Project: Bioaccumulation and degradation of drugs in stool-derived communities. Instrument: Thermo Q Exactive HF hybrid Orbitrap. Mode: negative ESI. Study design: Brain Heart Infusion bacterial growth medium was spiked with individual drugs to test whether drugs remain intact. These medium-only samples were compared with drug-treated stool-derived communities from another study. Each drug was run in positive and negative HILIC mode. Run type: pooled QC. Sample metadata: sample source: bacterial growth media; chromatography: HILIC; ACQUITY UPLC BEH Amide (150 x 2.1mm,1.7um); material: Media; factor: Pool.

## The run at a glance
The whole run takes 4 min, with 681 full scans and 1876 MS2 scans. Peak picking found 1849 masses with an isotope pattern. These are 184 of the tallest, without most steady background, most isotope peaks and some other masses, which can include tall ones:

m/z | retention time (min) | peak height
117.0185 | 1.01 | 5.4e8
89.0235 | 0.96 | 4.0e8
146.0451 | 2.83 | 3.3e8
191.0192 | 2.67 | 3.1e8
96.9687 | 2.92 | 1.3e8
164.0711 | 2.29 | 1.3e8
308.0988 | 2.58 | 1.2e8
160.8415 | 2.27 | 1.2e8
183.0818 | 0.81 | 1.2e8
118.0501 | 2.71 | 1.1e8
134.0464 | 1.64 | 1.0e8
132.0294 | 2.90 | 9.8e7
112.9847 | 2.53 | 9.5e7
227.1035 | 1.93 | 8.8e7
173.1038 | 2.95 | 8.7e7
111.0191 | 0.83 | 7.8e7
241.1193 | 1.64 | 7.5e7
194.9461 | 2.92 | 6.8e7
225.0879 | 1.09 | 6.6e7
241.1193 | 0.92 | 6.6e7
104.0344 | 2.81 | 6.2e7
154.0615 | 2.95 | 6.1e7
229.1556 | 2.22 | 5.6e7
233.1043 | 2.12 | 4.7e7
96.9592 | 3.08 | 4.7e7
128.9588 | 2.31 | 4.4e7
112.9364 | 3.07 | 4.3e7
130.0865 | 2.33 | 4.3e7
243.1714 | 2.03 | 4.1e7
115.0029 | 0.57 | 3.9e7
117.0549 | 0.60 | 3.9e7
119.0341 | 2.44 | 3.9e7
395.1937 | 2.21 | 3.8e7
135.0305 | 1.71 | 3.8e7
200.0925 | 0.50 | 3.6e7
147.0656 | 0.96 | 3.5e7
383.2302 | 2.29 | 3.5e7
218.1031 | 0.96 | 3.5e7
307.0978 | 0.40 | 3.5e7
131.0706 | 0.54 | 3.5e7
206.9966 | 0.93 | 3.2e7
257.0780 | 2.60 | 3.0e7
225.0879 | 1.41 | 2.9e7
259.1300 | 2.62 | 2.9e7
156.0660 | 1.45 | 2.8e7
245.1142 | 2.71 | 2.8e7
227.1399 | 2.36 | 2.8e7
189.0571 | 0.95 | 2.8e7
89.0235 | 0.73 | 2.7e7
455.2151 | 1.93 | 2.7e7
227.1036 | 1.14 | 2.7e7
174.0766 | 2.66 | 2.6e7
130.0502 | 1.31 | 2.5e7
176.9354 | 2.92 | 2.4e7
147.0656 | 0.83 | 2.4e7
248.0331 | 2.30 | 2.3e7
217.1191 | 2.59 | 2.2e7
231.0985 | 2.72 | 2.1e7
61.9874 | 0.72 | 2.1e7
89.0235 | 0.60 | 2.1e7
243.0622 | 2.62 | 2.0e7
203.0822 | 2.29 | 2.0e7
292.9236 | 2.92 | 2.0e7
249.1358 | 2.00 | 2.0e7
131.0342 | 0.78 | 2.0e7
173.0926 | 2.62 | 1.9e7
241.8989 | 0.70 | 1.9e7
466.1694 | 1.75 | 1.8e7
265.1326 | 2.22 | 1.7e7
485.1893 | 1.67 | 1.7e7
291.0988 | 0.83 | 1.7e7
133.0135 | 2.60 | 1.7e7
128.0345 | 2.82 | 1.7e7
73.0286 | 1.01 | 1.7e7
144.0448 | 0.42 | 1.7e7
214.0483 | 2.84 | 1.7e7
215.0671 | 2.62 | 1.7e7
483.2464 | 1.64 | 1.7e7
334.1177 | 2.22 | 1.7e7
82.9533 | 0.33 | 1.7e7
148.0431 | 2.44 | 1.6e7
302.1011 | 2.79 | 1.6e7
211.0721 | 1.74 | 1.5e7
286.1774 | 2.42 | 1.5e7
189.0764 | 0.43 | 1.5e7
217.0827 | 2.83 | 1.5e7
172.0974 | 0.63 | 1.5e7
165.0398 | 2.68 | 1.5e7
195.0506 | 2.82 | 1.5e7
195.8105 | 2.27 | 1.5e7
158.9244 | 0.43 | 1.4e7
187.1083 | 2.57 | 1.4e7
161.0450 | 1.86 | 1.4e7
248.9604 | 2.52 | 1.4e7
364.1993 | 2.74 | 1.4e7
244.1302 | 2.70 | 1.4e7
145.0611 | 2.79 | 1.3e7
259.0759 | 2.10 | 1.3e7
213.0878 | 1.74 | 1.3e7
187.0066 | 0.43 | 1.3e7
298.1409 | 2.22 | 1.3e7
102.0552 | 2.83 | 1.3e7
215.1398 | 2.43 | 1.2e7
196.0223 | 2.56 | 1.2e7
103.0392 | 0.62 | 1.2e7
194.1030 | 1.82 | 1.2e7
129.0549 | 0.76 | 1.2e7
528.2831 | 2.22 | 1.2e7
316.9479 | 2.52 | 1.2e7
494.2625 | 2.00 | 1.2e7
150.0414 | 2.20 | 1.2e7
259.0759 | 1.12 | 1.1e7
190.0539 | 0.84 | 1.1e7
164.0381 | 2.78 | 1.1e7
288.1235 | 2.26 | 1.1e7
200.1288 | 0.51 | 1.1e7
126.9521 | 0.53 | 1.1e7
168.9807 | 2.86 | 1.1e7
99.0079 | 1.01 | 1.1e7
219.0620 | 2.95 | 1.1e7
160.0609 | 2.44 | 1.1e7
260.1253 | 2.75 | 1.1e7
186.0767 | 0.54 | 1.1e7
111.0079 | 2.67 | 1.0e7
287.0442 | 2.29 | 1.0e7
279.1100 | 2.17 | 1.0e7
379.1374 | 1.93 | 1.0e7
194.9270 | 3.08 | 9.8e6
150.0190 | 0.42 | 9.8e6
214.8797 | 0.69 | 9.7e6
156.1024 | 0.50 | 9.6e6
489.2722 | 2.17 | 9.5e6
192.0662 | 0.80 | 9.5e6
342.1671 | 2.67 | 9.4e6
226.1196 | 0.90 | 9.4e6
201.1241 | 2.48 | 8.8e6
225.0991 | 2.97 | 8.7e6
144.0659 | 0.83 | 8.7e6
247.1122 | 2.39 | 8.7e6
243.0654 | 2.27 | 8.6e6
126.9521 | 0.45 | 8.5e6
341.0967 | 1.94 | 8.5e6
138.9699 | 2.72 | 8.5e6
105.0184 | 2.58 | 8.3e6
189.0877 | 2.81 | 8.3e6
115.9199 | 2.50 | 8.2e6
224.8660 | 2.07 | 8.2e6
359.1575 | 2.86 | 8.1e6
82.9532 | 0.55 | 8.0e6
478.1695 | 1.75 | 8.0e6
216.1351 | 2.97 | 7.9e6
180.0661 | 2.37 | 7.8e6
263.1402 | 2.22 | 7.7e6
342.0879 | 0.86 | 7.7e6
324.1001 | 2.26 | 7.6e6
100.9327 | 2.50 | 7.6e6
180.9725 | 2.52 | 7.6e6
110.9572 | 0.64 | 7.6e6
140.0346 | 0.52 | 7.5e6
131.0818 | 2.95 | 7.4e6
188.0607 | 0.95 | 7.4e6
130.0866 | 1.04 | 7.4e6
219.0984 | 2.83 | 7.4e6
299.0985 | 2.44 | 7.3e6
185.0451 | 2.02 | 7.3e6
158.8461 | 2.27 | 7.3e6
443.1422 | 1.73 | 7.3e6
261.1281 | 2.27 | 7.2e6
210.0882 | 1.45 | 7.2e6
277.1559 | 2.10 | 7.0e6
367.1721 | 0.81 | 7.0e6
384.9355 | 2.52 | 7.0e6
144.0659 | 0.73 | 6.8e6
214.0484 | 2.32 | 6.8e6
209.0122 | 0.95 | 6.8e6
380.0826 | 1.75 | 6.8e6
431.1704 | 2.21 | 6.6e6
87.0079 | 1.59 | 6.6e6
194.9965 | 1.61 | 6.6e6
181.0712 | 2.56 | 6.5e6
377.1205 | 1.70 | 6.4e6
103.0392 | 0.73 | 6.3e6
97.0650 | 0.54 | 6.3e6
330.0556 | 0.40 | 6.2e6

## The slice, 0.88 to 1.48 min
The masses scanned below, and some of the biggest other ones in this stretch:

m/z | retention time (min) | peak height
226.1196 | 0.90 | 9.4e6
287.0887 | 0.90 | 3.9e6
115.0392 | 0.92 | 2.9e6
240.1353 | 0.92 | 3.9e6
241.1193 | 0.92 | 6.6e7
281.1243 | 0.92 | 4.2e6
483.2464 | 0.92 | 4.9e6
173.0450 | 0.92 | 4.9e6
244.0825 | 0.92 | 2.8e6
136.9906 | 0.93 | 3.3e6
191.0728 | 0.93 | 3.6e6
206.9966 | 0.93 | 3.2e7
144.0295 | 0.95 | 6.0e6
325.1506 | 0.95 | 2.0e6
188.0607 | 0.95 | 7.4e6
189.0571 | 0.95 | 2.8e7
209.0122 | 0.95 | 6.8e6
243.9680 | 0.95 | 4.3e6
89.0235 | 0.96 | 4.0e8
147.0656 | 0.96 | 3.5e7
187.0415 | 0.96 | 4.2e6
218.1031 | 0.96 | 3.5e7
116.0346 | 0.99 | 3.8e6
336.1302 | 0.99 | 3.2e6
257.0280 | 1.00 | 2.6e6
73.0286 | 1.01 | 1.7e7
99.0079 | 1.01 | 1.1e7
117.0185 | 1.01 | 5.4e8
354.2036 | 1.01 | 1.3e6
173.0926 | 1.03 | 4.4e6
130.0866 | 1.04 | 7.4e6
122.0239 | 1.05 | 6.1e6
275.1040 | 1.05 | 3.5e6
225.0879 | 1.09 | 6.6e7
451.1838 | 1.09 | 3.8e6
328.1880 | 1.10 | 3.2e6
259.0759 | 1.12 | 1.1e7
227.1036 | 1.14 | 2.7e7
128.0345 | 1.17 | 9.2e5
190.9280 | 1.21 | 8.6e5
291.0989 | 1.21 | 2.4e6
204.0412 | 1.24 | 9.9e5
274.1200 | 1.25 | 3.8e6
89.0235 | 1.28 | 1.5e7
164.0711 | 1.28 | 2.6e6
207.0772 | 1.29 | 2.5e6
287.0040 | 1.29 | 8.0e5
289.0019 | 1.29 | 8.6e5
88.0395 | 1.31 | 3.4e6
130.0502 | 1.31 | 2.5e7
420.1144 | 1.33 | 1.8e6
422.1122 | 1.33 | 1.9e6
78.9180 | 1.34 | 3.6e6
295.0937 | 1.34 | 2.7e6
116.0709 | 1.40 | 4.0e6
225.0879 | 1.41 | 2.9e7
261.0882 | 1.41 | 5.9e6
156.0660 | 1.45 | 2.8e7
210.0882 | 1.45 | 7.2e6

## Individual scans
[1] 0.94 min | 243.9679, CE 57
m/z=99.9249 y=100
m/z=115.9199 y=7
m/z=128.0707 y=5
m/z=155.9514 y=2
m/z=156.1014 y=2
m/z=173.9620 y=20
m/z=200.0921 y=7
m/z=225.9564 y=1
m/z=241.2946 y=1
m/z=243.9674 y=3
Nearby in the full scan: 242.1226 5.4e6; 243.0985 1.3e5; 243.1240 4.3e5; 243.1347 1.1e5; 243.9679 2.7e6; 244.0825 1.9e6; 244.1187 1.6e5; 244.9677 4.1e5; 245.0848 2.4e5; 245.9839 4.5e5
Reads as inorganic or metal-containing ion. Confidence 0.80.

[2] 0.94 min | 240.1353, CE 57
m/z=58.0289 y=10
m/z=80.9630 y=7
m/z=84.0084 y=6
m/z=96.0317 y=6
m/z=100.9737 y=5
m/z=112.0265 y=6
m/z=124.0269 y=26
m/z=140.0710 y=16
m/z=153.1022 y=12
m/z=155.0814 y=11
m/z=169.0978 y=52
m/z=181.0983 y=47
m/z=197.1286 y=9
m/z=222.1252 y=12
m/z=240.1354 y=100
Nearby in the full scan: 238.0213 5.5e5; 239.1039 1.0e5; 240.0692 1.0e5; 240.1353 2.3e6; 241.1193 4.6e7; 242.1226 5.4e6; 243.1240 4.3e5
[M-H]- of C11H19N3O3; a weak lead is CC(C)CC1NC(=O)C(CCC(N)=O)NC1=O or something close to it. Confidence 0.52. Class: Carboxylic acids and derivatives.
Peaks: 240.1354: C11H18N3O3- precursor; 222.1252: C11H16N3O2- (loss of H2O); 197.1286: C10H17N2O2- (loss of HNCO); 181.0983: C9H13N2O2- (loss of C2H5NO); 169.0978: C8H13N2O2- (loss of C3H5NO); 155.0814: C7H11N2O2- (loss of C4H7NO); 153.1022: C8H13N2O- (loss of C3H5NO2); 140.0710: C7H10NO2-; 84.0084: C3H2NO2-; 58.0289: C2H4NO-

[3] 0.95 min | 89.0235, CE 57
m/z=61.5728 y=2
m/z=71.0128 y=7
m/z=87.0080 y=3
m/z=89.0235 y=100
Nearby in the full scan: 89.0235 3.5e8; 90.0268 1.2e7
Likely formula C3H6O3 ([M-H]-, ion C3H5O3-). A better scan would help confirm this. Confidence 0.90.
Candidates for C3H6O3 [M-H]-, with the chance of each: Lactic acid, CC(O)C(=O)O: 13%; Dihydroxyacetone, O=C(CO)CO: 8%; 1-hydroperoxyprop-2-en-1-ol, C=CC(O)OO: 3%; something else: 76%
Peaks: 89.0235: C3H5O3- precursor; 71.0128: C3H3O2- (loss of H2O)

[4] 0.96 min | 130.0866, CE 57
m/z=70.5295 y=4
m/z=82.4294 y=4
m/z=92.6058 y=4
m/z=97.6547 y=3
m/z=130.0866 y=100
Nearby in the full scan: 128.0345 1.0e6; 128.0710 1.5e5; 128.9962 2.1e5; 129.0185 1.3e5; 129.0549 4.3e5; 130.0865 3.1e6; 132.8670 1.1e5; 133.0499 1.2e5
Tentative composition C6H12NO2-. A better scan would help confirm this.

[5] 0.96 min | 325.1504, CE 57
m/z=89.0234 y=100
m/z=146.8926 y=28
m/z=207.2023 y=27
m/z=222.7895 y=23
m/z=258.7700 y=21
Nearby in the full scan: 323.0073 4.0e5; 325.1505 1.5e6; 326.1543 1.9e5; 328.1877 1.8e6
Candidate ion formulas, none certain: C13H25O9-, score 0.10.

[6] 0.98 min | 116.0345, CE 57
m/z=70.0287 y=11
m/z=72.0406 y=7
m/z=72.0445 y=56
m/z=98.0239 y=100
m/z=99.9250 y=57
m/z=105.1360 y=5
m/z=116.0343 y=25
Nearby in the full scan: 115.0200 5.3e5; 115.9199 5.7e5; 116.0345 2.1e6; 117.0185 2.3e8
Losses from the precursor: H2O to 98.0239, CO2 to 72.0445, CH2O2 to 70.0287.

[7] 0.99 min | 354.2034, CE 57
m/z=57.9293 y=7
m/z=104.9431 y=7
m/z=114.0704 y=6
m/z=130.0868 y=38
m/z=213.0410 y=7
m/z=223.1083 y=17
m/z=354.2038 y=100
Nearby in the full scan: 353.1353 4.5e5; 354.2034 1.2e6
Tentative composition C17H28N3O5-. Confidence 0.52.
Peaks: 354.2038: C17H28N3O5- precursor; 223.1083: C11H15N2O3-; 130.0868: C6H12NO2-

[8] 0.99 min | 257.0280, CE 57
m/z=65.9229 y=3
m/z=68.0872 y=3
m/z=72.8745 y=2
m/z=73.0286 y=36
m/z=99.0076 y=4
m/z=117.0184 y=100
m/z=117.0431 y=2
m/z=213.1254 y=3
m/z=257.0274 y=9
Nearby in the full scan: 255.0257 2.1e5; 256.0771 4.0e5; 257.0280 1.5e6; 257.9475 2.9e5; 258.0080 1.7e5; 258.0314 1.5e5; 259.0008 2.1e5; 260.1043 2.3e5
Tentative composition C10H9O8-. A better scan would help confirm this. Confidence 0.69.
Peaks: 257.0274: C10H9O8- precursor; 117.0184: C4H5O4-; 73.0286: C3H5O2-

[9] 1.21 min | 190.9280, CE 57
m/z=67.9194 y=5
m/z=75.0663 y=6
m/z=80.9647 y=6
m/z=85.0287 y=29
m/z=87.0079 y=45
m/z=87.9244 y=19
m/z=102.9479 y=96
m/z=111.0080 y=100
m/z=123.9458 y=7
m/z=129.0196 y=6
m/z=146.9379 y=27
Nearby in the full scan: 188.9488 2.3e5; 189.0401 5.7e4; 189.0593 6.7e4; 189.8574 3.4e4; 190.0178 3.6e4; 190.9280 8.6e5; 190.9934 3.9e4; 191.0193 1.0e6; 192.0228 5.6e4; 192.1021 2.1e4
Reads as inorganic or metal-containing ion. Confidence 0.80. The spectrum may be mixed.

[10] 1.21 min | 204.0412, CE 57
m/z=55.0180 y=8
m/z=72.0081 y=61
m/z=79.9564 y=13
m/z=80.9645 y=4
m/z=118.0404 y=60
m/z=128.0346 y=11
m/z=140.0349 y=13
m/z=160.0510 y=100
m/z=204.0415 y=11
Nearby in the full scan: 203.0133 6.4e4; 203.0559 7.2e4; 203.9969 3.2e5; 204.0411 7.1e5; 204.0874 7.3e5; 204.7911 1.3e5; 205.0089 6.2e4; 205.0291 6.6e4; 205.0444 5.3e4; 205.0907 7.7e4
Likely formula C9H7N3O3 ([M-H]-, ion C9H6N3O3-). Confidence 0.88. The spectrum may be mixed.
Peaks: 204.0415: C9H6N3O3- precursor; 160.0510: C8H6N3O- (loss of CO2); 118.0404: C6H4N3- (loss of C3H2O3); 72.0081: C2H2NO2-; 55.0180: C3H3O-

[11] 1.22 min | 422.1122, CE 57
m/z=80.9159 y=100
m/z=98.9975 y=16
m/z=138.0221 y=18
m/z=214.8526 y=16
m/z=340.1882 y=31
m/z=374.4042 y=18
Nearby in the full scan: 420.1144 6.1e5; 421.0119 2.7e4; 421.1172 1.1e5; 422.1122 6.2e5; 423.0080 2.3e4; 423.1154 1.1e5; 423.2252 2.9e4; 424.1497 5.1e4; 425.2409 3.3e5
Tentative composition C17H23BrN7O-. The selected precursor is its M+2 isotope peak.

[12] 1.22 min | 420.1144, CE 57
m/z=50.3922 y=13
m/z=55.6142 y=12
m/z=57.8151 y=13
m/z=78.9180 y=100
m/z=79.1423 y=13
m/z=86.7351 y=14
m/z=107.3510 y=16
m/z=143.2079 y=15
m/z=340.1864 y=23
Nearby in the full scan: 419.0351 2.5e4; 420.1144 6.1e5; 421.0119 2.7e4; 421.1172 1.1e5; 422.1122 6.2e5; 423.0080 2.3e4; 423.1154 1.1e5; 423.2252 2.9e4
Tentative composition C17H23BrN7O-. A better scan would help confirm this. Confidence 0.80.
Peaks: 340.1864: C17H22N7O- (loss of HBr); 78.9180: Br-

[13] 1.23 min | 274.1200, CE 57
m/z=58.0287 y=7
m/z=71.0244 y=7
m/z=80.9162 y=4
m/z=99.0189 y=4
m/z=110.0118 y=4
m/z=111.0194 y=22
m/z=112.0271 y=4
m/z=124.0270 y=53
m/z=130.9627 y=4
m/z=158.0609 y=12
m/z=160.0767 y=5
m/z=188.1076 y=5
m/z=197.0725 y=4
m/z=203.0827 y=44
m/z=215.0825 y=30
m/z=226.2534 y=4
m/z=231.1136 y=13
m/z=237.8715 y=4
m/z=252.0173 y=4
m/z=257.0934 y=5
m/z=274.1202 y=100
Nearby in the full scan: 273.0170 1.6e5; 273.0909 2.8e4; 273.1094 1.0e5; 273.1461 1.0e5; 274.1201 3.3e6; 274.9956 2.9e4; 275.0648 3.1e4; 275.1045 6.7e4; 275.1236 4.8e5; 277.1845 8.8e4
Likely Cyclo(S-Phe-S-Gln), NC(=O)CCC1NC(=O)C(Cc2ccccc2)NC1=O or a close isomer (C14H17N3O3, [M-H]-). Confidence 0.71. Class: Carboxylic acids and derivatives.
Peaks: 274.1202: C14H16N3O3- precursor; 257.0934: C14H13N2O3- (loss of NH3); 231.1136: C13H15N2O2- (loss of HNCO); 215.0825: C12H11N2O2- (loss of C2H5NO); 203.0827: C11H11N2O2- (loss of C3H5NO); 197.0725: C12H9N2O- (loss of C2H7NO2); 188.1076: C12H14NO- (loss of C2H2N2O2); 160.0767: C10H10NO-; 158.0609: C10H8NO-; 111.0194: C4H3N2O2-; 99.0189: C3H3N2O2-; 71.0244: C2H3N2O-; 58.0287: C2H4NO-

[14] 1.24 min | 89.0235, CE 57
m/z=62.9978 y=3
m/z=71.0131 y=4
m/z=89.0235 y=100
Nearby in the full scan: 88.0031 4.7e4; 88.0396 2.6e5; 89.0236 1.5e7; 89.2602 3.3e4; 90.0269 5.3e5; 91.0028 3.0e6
Likely formula C3H6O3 ([M-H]-, ion C3H5O3-). A better scan would help confirm this. Confidence 0.89.
Candidates for C3H6O3 [M-H]-, with the chance of each: Glyceraldehyde, O=CC(O)CO: 14%; Lactic acid, CC(O)C(=O)O: 14%; 3,3-dihydroxypropanal, O=CCC(O)O: 3%; something else: 69%
Peaks: 89.0235: C3H5O3- precursor; 71.0131: C3H3O2- (loss of H2O)

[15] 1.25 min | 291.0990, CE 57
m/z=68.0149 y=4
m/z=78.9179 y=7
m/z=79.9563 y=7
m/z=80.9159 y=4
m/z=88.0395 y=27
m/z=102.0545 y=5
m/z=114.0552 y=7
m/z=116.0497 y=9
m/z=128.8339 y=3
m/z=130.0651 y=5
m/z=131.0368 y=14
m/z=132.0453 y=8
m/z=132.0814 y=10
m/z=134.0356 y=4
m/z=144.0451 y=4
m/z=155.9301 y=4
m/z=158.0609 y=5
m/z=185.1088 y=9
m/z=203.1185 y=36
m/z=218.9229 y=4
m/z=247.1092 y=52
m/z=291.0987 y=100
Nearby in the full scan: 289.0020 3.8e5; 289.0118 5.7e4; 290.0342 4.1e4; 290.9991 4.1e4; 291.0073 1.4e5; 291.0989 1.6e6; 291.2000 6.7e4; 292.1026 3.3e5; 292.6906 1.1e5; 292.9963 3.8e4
Tentative composition C14H15N2O5-. Confidence 0.56.
Peaks: 291.0987: C14H15N2O5- precursor; 247.1092: C13H15N2O3- (loss of CO2); 203.1185: C12H15N2O- (loss of C2O4); 185.1088: C12H13N2-; 158.0609: C10H8NO-; 144.0451: C9H6NO-; 132.0814: C9H10N-; 132.0453: C8H6NO-; 130.0651: C9H8N-; 116.0497: C8H6N-; 114.0552: C5H8NO2-; 102.0545: C4H8NO2-; 88.0395: C3H6NO2-; 68.0149: C3H2NO-

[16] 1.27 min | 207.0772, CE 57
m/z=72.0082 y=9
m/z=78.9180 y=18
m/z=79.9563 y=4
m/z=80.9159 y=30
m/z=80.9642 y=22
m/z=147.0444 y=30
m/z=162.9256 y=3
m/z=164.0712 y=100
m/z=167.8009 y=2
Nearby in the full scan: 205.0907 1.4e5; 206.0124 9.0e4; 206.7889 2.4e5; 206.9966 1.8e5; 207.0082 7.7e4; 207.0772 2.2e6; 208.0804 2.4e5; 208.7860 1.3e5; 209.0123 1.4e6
[M-H]- of C10H12N2O3, probably N-carbamoylphenylalanine, NC(=O)NC(Cc1ccccc1)C(=O)O. Confidence 0.77. Class: Carboxylic acids and derivatives.
Candidates for C10H12N2O3 [M-H]-, with the chance of each: N-carbamoylphenylalanine, NC(=O)NC(Cc1ccccc1)C(=O)O: 77%; something else: 23%
Peaks: 164.0712: C9H10NO2- (loss of HNCO); 147.0444: C9H7O2- (loss of CH4N2O); 72.0082: C2H2NO2-

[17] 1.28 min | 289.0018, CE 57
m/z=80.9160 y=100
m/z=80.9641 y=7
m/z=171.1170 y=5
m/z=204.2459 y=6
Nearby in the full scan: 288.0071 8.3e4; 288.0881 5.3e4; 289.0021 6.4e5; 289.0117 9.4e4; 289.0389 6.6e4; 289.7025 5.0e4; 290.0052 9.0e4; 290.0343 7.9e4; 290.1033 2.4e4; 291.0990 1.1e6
Reads as inorganic or metal-containing ion. Confidence 0.65.

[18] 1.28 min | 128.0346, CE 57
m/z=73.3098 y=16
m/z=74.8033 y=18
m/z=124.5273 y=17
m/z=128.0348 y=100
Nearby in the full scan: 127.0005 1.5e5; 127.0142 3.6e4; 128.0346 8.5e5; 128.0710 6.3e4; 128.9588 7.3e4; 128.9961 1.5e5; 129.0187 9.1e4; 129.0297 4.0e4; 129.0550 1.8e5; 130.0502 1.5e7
Tentative composition C5H6NO3-. A better scan would help confirm this.

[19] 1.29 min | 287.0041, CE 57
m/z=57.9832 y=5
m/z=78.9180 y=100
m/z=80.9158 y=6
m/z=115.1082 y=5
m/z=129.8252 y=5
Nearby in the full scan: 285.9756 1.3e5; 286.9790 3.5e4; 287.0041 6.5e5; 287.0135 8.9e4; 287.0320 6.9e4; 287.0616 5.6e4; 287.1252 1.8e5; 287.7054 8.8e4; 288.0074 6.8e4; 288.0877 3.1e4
[M-H]- of C10H13BrN2O3; best candidate, uncertain: Propallylonal, C=C(Br)CC1(C(C)C)C(=O)NC(=O)NC1=O. A better scan would help confirm this. Confidence 0.63.
Candidates for C10H13BrN2O3 [M-H]-, with the chance of each: Propallylonal, C=C(Br)CC1(C(C)C)C(=O)NC(=O)NC1=O: 63%; something else: 37%
Peaks: 78.9180: Br-

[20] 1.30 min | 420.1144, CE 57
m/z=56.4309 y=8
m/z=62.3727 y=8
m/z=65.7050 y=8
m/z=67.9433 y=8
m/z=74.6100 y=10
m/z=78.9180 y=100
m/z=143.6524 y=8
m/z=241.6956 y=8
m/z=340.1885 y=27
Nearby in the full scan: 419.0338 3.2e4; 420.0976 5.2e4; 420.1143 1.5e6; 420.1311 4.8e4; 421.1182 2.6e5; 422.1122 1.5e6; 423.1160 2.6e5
Tentative composition C17H23BrN7O-. A better scan would help confirm this. Confidence 0.80.
Peaks: 340.1885: C17H22N7O- (loss of HBr); 78.9180: Br-

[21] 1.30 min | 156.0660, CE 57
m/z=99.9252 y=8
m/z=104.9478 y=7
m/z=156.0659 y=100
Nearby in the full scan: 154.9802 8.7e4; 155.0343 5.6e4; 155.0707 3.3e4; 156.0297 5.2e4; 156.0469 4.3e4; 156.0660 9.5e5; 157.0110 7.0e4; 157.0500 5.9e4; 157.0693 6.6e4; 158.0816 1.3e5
Tentative composition C7H10NO3-. A better scan would help confirm this.

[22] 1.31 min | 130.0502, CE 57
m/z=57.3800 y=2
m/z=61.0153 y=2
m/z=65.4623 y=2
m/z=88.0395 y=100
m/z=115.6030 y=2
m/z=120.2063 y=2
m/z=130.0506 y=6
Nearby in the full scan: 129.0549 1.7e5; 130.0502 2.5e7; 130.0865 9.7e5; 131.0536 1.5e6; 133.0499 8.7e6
Composition C5H8NO3-; not identified further. A better scan would help confirm this. Confidence 0.97.
Candidates for C5H9NO3 [M-H]-, with the chance of each: N-acetylalanine, CC(=O)NC(C)C(=O)O: 19%; something else: 81%
Peaks: 130.0506: C5H8NO3- precursor; 88.0395: C3H6NO2- (loss of C2H2O)

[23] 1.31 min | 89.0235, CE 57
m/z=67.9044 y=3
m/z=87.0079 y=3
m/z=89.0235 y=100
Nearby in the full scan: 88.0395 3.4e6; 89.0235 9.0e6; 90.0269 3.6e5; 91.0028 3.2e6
Composition C3H5O3-; not identified further. A better scan would help confirm this.

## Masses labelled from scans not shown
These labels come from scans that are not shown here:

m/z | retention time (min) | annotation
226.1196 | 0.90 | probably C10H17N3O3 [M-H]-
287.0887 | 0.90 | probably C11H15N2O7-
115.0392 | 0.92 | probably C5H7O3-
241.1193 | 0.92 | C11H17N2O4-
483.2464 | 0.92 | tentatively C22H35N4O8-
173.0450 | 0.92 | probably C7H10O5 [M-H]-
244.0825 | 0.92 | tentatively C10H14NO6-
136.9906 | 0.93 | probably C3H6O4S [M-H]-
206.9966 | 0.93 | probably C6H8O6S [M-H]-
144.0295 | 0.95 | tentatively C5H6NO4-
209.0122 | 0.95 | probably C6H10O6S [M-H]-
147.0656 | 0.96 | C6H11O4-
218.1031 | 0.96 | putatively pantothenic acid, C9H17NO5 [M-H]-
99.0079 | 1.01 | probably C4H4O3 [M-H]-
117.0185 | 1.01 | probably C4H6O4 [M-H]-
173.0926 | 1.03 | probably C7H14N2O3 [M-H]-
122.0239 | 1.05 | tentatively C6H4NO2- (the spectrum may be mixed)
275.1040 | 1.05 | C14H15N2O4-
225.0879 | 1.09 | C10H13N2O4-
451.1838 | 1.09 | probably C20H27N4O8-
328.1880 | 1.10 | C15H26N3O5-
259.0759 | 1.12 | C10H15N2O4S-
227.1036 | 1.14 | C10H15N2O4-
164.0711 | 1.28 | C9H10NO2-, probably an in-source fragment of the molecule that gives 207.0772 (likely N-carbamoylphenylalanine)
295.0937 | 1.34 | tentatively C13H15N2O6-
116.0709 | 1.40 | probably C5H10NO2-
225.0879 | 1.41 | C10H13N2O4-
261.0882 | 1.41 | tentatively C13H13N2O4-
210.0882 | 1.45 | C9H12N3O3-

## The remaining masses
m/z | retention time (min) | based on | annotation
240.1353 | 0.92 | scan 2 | tentatively CC(C)CC1NC(=O)C(CCC(N)=O)NC1=O or an isomer, C11H19N3O3 [M-H]-
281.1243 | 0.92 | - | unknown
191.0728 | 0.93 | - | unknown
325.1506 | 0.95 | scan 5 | unknown
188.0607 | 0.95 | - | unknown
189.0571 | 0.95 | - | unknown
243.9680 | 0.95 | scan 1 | probably an inorganic or metal-containing ion
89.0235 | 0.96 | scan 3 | probably C3H6O3 [M-H]-
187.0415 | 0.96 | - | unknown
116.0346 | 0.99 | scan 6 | unknown
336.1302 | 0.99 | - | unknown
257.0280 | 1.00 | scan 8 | tentatively C10H9O8-
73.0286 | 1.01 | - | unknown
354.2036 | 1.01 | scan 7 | tentatively C17H28N3O5-
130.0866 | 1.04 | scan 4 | tentatively C6H12NO2-
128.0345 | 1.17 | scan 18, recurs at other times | tentatively C5H6NO3- (perhaps background, or a peak's tail)
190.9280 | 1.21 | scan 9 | probably an inorganic or metal-containing ion
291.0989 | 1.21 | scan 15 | tentatively C14H15N2O5-
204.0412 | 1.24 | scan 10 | probably C9H7N3O3 [M-H]- (the spectrum may be mixed)
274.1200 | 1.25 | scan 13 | likely Cyclo(S-Phe-S-Gln) or an isomer, C14H17N3O3 [M-H]-
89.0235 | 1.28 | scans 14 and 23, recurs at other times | probably C3H6O3 [M-H]- (perhaps background, or a peak's tail)
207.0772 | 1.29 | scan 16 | likely N-carbamoylphenylalanine, C10H12N2O3 [M-H]-
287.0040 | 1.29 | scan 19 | tentatively Propallylonal, C10H13BrN2O3 [M-H]-
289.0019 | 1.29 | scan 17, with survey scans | probably an isotope peak of 287.0040
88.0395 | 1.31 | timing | probably an in-source fragment of the molecule that gives 130.0502 (C5H8NO3-)
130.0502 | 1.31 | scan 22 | probably C5H8NO3-
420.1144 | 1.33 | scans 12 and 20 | tentatively C17H23BrN7O-
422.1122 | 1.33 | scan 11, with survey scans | probably an isotope peak of 420.1144
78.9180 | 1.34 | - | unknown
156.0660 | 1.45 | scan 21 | tentatively C7H10NO3-

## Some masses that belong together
- At 1.29 min, 2 masses probably come from one molecule, likely N-carbamoylphenylalanine (C10H12N2O3): 207.0772 [M-H]- and 164.0711 fragment.